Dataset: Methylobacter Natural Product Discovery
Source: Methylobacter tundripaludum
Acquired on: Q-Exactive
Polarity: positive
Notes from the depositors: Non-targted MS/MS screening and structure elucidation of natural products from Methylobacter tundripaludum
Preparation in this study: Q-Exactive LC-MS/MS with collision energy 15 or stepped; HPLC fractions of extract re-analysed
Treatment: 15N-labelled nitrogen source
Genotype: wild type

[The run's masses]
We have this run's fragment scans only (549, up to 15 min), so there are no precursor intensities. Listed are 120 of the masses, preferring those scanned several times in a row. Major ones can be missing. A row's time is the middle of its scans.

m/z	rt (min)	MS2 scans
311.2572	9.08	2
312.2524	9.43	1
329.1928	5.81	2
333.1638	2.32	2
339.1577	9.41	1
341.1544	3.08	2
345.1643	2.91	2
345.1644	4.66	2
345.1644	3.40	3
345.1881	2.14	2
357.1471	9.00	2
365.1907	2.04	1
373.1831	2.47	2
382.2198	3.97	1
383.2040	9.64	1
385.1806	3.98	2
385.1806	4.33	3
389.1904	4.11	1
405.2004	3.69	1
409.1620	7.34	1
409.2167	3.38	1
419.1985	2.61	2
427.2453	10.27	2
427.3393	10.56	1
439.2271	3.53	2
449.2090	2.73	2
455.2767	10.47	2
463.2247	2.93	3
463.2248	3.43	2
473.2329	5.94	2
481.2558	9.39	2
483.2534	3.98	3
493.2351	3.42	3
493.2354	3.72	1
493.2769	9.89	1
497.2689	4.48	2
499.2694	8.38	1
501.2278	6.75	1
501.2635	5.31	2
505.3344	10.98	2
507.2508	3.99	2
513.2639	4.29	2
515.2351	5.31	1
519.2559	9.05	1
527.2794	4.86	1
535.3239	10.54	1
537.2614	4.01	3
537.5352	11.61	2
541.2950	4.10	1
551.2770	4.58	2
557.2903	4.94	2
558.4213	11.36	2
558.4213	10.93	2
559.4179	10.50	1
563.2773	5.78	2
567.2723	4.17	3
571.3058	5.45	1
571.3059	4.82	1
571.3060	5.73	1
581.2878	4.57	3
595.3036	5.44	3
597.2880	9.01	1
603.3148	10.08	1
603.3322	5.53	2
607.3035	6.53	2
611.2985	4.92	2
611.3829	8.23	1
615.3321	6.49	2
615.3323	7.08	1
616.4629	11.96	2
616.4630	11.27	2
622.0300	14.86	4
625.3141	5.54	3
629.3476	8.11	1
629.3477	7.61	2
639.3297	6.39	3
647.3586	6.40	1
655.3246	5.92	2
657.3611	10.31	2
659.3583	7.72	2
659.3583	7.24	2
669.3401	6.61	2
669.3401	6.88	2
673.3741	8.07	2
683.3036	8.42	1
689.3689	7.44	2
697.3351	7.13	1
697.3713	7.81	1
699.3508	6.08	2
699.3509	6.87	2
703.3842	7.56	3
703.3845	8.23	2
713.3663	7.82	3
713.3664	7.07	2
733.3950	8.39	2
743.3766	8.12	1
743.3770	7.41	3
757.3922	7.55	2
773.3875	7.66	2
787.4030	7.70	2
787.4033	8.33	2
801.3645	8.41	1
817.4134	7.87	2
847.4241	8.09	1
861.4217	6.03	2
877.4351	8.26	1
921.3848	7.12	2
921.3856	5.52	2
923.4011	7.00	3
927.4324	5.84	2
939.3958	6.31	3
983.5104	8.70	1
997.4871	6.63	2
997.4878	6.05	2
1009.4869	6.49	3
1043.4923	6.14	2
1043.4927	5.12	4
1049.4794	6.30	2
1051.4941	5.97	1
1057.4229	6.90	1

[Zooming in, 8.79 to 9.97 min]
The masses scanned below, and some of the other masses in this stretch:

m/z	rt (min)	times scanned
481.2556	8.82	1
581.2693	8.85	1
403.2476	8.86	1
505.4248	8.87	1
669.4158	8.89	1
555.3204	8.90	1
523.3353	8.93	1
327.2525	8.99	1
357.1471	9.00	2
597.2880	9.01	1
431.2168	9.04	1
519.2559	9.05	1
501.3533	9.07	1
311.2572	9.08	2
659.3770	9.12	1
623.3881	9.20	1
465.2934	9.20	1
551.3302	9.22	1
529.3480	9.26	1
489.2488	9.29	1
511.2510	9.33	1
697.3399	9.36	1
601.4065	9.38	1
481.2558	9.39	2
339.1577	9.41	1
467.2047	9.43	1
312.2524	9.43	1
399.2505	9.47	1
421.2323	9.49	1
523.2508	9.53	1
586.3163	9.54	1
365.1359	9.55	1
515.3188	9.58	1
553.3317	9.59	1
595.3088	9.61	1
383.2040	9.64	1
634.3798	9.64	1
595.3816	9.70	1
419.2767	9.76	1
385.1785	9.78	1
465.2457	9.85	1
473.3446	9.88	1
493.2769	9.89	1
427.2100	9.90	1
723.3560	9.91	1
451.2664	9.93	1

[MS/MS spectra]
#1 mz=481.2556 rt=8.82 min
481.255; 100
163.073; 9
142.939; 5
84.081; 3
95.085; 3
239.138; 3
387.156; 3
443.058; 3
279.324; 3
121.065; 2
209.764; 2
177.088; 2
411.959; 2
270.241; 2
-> Low-mass fragments fit 121.065 C8H9O+, 95.085 C7H11+, 84.081 C5H10N+. Possible markers: 84.081 (lysine or pipecolate immonium). No formula scored well. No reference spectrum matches.

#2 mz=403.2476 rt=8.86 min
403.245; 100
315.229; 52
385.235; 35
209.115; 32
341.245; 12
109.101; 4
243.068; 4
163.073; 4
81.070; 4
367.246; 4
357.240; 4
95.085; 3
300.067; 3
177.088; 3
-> Low-mass fragments fit 109.101 C8H13+, 95.085 C7H11+, 81.070 C6H9+. No formula scored well. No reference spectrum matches.

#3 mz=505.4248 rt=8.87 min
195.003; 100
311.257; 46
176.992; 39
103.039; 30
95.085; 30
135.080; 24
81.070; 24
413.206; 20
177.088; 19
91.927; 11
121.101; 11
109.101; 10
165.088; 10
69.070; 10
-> The ion is C32H57O4+. This scan alone may not settle the call.

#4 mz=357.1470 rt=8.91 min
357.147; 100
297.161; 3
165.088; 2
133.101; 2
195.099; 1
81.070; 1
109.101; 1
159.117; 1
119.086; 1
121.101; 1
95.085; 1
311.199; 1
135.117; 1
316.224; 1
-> Low-mass fragments fit 159.117 C12H15+, 135.117 C10H15+, 133.101 C10H13+, 121.101 C9H13+, 119.086 C9H11+, 109.101 C8H13+, 95.085 C7H11+, 81.070 C6H9+. No formula scored well. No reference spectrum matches.

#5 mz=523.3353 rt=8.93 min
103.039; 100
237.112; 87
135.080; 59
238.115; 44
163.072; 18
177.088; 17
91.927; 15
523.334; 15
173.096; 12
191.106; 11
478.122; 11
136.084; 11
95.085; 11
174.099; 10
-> Low-mass fragments fit 103.039 C4H7O3+, 95.085 C7H11+. No formula scored well. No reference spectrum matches.

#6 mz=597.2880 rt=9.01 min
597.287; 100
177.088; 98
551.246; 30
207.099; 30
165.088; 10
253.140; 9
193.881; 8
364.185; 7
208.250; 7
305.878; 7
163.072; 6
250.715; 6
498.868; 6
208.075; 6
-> Neutral losses: C2H6O to 551.246. Ranked ion formulas (unconfirmed): C28H46NaO12+, score 0.13. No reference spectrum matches.

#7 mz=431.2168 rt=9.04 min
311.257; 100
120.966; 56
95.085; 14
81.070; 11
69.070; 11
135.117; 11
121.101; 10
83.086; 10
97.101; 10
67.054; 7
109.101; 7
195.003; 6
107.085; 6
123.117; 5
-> Ion C19H37NaO7P+, likely [M+Na]+ of C19H37O7P; structure open.
Peaks:
67.054 = C5H7+
69.070 = C5H9+
81.070 = C6H9+
83.086 = C6H11+
95.085 = C7H11+
97.101 = C7H13+
107.085 = C8H11+
109.101 = C8H13+
121.101 = C9H13+
123.117 = C9H15+
135.117 = C10H15+
195.003 = C3H9NaO6P+
311.257 = C17H36NaO3+

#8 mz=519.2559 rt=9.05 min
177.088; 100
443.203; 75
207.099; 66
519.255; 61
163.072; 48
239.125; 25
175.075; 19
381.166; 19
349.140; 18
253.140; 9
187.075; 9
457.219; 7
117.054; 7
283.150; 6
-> Low-mass fragments fit 117.054 C5H9O3+. No formula scored well. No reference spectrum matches.

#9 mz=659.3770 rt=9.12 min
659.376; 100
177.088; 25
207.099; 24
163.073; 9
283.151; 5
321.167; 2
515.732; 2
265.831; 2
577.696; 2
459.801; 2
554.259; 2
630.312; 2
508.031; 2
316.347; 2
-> Ranked ion formulas (unconfirmed): C35H56NaO10+, score 0.11. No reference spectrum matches.

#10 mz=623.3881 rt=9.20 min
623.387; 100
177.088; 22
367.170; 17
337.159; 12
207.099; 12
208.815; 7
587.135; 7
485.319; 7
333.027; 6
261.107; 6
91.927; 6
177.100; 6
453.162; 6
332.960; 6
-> No formula scored well. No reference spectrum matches.

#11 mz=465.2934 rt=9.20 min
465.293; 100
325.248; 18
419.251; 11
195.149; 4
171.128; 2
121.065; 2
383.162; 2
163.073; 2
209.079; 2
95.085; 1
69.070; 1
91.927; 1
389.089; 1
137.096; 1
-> Neutral losses: C2H6O to 419.251. Low-mass fragments fit 95.085 C7H11+, 69.070 C5H9+. No formula scored well. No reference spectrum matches.

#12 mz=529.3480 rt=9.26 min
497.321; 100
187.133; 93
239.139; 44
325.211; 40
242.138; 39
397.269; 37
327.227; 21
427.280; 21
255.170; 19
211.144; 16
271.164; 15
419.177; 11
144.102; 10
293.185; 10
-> Ion formula probably C27H49N2O8+.
Peaks:
144.102 = C7H14NO2+
187.133 = C10H19O3+
211.144 = C11H19N2O2+
239.139 = C12H19N2O3+
242.138 = C12H20NO4+
255.170 = C13H23N2O3+
271.164 = C13H23N2O4+
293.185 = C16H25N2O3+
325.211 = C17H29N2O4+
327.227 = C17H31N2O4+
397.269 = C21H37N2O5+
427.280 = C22H39N2O6+
497.321 = C26H45N2O7+ (CH4O lost)

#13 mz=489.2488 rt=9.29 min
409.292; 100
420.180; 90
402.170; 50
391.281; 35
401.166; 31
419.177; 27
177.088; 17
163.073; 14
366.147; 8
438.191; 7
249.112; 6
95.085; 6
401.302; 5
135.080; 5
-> Ion formula probably C22H42NaO8S+.
Peaks:
95.085 = C7H11+
135.080 = C9H11O+
163.073 = C8H12NaO2+
249.112 = C14H17O4+
391.281 = C22H40NaO4+ (H2O4S lost)
409.292 = C22H42NaO5+ (SO3 lost)

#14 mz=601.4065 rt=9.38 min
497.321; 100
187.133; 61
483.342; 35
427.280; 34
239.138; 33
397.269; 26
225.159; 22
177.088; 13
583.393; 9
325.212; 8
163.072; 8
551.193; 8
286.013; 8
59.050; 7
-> Ranked ion formulas (unconfirmed): C31H57N2O9+, score 0.67. The first would be C31H56N2O9 as [M+H]+. Assuming C31H57N2O9+: peaks explained: 583.393 C31H55N2O8+, 497.321 C26H45N2O7+, 483.342 C26H47N2O6+, 427.280 C22H39N2O6+, 397.269 C21H37N2O5+, 325.212 C17H29N2O4+, 239.138 C12H19N2O3+, 225.159 C12H21N2O2+, 187.133 C10H19O3+, 59.050 C3H7O+. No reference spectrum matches.

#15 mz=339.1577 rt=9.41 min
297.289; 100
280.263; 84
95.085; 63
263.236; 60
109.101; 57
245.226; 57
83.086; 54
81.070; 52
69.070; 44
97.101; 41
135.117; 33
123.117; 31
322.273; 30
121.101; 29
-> Low-mass fragments fit 135.117 C10H15+, 123.117 C9H15+, 121.101 C9H13+, 109.101 C8H13+, 97.101 C7H13+, 95.085 C7H11+, 83.086 C6H11+, 81.070 C6H9+, 69.070 C5H9+. No formula scored well. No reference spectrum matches.

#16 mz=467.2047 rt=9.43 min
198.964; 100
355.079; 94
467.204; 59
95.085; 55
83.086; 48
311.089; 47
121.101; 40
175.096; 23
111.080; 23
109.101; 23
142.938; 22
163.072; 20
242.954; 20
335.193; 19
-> Low-mass fragments fit 121.101 C9H13+, 109.101 C8H13+, 95.085 C7H11+, 83.086 C6H11+. No formula scored well. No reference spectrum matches.

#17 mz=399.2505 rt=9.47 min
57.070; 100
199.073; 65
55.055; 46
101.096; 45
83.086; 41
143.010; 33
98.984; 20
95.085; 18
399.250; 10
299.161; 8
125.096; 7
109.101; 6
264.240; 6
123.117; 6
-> [M+H]+ of C18H39O7P. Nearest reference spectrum Tri(butoxyethyl)phosphate, CCCCOCCOP(=O)(OCCOCCCC)OCCOCCCC; the fit is partial, so an isomer is as likely.
Peaks:
55.055 = C4H7+
57.070 = C4H9+
83.086 = C6H11+
98.984 = H4O4P+
101.096 = C6H13O+
143.010 = C2H8O5P+
199.073 = C6H16O5P+
299.161 = C12H28O6P+
399.250 = precursor

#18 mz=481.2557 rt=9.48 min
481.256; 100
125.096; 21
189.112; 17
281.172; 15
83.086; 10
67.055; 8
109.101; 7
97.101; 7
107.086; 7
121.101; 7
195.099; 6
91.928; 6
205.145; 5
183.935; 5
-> Low-mass fragments fit 121.101 C9H13+, 109.101 C8H13+, 107.086 C8H11+, 97.101 C7H13+, 83.086 C6H11+, 67.055 C5H7+. No formula scored well. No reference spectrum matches.

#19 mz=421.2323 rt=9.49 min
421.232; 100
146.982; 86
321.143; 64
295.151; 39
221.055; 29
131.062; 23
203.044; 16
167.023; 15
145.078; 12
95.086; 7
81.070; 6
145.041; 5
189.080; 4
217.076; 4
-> Elutes with scan 17, and the two masses fit one molecule, C18H39O7P, as [M+H]+ there and [M+Na]+ here. [M+Na]+ of C18H39O7P; best candidate, uncertain: Tri(butoxyethyl)phosphate, CCCCOCCOP(=O)(OCCOCCCC)OCCOCCCC. Likely class: Organic phosphoric acids and derivatives.
Possible structures for C18H39O7P [M+Na]+ (probability):
61% Tri(butoxyethyl)phosphate, CCCCOCCOP(=O)(OCCOCCCC)OCCOCCCC
9% tris[2-(2-methylpropoxy)ethyl] phosphate, CC(C)COCCOP(=O)(OCCOCC(C)C)OCCOCC(C)C
7% tris(6-hydroxyhexyl) phosphate, O=P(OCCCCCCO)(OCCCCCCO)OCCCCCCO
23% other
Peaks:
81.070 = C6H9+
95.086 = C7H11+
146.982 = C2H5NaO4P+
203.044 = C6H13NaO4P+
221.055 = C6H15NaO5P+
321.143 = C12H27NaO6P+
421.232 = precursor

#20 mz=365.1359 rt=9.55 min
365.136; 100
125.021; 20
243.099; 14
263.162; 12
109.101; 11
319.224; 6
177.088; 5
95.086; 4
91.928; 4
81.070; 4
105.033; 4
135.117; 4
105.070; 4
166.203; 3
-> Ion C20H22NaO5+, likely [M+Na]+ of C20H22O5; structure open.
Peaks:
81.070 = C6H9+
95.086 = C7H11+
105.033 = C7H5O+
105.070 = C8H9+
109.101 = C8H13+
125.021 = C4H6NaO3+
135.117 = C10H15+
243.099 = C13H16NaO3+
365.136 = precursor

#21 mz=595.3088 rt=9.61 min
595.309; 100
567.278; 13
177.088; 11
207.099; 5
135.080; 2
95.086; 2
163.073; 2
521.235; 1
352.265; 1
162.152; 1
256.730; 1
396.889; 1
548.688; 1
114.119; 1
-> Neutral losses: C2H4 to 567.278. Low-mass fragments fit 95.086 C7H11+. No formula scored well. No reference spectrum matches.

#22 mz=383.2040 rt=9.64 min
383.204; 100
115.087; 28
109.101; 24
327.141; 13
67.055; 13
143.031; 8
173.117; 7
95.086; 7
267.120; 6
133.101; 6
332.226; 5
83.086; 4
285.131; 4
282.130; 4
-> Ion formula probably C18H32NaO7+.
Peaks:
67.055 = C5H7+
83.086 = C6H11+
95.086 = C7H11+
109.101 = C8H13+
133.101 = C10H13+
143.031 = C4H8NaO4+
173.117 = C9H17O3+
267.120 = C12H20NaO5+
285.131 = C12H22NaO6+ (C6H10O lost)
327.141 = C14H24NaO7+ (C4H8 lost)
383.204 = precursor

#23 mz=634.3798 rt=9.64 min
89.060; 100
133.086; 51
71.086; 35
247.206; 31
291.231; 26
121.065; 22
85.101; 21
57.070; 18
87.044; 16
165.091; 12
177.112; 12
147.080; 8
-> Ion formula probably C31H56NO12+.
Peaks:
57.070 = C4H9+
71.086 = C5H11+
85.101 = C6H13+
87.044 = C4H7O2+
89.060 = C4H9O2+
121.065 = C8H9O+
133.086 = C6H13O3+
147.080 = C10H11O+
165.091 = C10H13O2+
177.112 = C8H17O4+
247.206 = C17H27O+
291.231 = C19H31O2+

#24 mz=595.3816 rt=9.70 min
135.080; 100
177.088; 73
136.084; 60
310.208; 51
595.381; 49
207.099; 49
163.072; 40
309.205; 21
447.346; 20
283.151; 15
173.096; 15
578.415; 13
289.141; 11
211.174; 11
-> No formula scored well. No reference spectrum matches.

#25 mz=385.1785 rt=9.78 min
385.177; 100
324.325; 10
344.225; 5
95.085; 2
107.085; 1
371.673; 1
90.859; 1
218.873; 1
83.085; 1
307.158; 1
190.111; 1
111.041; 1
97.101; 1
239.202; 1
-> Low-mass fragments fit 107.085 C8H11+, 97.101 C7H13+, 95.085 C7H11+, 83.085 C6H11+. No formula scored well. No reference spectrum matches.

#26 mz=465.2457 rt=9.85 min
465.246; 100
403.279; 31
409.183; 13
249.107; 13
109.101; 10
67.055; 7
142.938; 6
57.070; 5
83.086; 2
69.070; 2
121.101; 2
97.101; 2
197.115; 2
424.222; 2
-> Neutral losses: C4H8 to 409.183. Low-mass fragments fit 121.101 C9H13+, 109.101 C8H13+, 97.101 C7H13+, 83.086 C6H11+, 69.070 C5H9+, 67.055 C5H7+, 57.070 C4H9+. No formula scored well. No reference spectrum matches.

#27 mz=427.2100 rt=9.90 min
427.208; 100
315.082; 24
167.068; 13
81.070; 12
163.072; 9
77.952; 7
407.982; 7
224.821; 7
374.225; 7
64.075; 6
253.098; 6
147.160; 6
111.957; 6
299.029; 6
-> Low-mass fragments fit 147.160 C6H19N4+, 81.070 C6H9+. No formula scored well. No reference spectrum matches.

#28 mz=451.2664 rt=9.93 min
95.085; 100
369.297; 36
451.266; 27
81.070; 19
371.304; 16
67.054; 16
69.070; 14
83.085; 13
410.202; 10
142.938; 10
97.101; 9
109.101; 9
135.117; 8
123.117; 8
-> Low-mass fragments fit 135.117 C10H15+, 123.117 C9H15+, 109.101 C8H13+, 97.101 C7H13+, 95.085 C7H11+, 83.085 C6H11+, 81.070 C6H9+, 69.070 C5H9+, 67.054 C5H7+. No formula scored well. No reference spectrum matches.

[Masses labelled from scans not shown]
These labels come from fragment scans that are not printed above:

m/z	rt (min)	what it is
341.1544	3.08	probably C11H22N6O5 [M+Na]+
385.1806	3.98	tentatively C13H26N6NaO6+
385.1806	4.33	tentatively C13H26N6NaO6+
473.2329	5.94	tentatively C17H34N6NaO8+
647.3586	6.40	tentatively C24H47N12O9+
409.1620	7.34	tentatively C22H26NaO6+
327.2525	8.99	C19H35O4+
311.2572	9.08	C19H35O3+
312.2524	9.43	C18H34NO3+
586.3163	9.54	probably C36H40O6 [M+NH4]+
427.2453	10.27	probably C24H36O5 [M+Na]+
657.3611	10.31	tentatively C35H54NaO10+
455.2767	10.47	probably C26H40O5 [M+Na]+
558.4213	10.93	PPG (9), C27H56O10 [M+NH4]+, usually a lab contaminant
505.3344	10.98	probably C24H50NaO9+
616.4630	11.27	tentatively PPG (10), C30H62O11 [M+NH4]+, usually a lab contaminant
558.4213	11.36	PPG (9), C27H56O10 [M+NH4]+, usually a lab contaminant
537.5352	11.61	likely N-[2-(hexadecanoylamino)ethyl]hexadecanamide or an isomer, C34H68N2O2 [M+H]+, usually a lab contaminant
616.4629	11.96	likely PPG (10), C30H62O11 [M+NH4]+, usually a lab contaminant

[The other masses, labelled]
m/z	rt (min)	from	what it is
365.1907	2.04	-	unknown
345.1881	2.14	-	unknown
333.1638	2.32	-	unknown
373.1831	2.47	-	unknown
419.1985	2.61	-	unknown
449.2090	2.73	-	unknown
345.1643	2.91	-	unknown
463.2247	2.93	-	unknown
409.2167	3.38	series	probably a PEG-type polymer or detergent, one of a series 44.026 Da apart in neutral mass
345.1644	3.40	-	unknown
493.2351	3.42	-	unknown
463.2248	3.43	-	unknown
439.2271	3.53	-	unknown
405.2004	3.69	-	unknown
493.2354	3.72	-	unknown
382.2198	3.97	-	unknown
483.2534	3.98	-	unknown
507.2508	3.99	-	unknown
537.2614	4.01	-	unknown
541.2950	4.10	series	probably a PEG-type polymer or detergent, one of a series 44.026 Da apart in neutral mass
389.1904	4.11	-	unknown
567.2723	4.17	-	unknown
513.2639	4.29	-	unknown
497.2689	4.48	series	probably a PEG-type polymer or detergent, one of a series 44.026 Da apart in neutral mass
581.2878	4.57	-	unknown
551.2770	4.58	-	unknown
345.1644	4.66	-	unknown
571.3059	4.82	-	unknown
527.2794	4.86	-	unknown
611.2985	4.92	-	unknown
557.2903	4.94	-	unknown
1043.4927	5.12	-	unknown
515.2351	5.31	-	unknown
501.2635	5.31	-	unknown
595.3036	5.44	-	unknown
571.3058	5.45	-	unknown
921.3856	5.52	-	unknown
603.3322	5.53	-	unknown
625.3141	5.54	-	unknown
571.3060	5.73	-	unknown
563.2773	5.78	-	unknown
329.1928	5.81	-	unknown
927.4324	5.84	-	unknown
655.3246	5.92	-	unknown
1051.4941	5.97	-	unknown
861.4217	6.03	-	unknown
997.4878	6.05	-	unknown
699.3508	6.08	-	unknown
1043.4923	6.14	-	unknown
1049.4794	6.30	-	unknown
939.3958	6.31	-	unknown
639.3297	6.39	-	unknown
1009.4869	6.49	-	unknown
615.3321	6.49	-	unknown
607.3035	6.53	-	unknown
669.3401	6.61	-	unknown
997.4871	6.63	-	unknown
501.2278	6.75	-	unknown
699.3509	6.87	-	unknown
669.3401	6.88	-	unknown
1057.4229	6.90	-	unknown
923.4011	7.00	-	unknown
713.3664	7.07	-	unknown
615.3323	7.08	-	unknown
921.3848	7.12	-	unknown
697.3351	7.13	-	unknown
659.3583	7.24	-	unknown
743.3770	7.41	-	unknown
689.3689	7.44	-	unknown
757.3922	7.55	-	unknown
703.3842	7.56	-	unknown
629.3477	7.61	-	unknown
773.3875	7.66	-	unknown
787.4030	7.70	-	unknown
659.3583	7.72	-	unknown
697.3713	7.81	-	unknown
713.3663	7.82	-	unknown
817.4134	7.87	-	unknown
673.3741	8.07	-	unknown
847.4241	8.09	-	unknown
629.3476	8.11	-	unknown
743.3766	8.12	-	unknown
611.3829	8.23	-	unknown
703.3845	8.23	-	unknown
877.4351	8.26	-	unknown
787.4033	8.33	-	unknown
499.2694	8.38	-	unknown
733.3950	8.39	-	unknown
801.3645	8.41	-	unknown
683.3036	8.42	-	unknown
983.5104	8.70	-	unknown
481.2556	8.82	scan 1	unknown
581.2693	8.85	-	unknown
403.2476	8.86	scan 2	unknown
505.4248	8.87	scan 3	probably C32H57O4+
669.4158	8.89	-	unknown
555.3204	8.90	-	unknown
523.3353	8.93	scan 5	unknown
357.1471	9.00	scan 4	unknown
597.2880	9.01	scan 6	unknown
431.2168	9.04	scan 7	probably C19H37O7P [M+Na]+
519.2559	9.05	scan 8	unknown
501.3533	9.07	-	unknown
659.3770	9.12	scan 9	unknown
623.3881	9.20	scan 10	unknown
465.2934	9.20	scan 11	unknown
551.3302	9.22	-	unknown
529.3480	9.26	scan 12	tentatively C27H49N2O8+
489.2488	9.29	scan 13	tentatively C22H42NaO8S+
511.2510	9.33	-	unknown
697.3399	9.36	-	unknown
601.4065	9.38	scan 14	unknown
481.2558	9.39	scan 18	unknown
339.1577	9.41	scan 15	unknown
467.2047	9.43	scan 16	unknown
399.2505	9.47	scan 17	tentatively Tri(butoxyethyl)phosphate or an isomer, C18H39O7P [M+H]+, usually a lab contaminant
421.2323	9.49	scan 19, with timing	probably [M+Na]+ of the molecule that gives 399.2505 (tentatively Tri(butoxyethyl)phosphate or an isomer), usually a lab contaminant
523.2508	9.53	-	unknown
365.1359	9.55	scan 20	probably C20H22O5 [M+Na]+
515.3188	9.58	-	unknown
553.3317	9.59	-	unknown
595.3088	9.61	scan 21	unknown
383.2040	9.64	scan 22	tentatively C18H32NaO7+
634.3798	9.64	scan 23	tentatively C31H56NO12+
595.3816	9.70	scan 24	unknown
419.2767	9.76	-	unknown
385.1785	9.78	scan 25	unknown
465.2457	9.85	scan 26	unknown
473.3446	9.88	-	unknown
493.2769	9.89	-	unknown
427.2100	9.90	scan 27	unknown
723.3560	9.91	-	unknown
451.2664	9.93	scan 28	unknown
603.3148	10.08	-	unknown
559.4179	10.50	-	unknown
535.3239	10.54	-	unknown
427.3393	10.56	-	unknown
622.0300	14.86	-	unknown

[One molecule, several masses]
- At 9.47 min, 2 masses probably come from one molecule, tentatively Tri(butoxyethyl)phosphate or an isomer (C18H39O7P), usually a lab contaminant: 399.2505 [M+H]+ and 421.2323 [M+Na]+.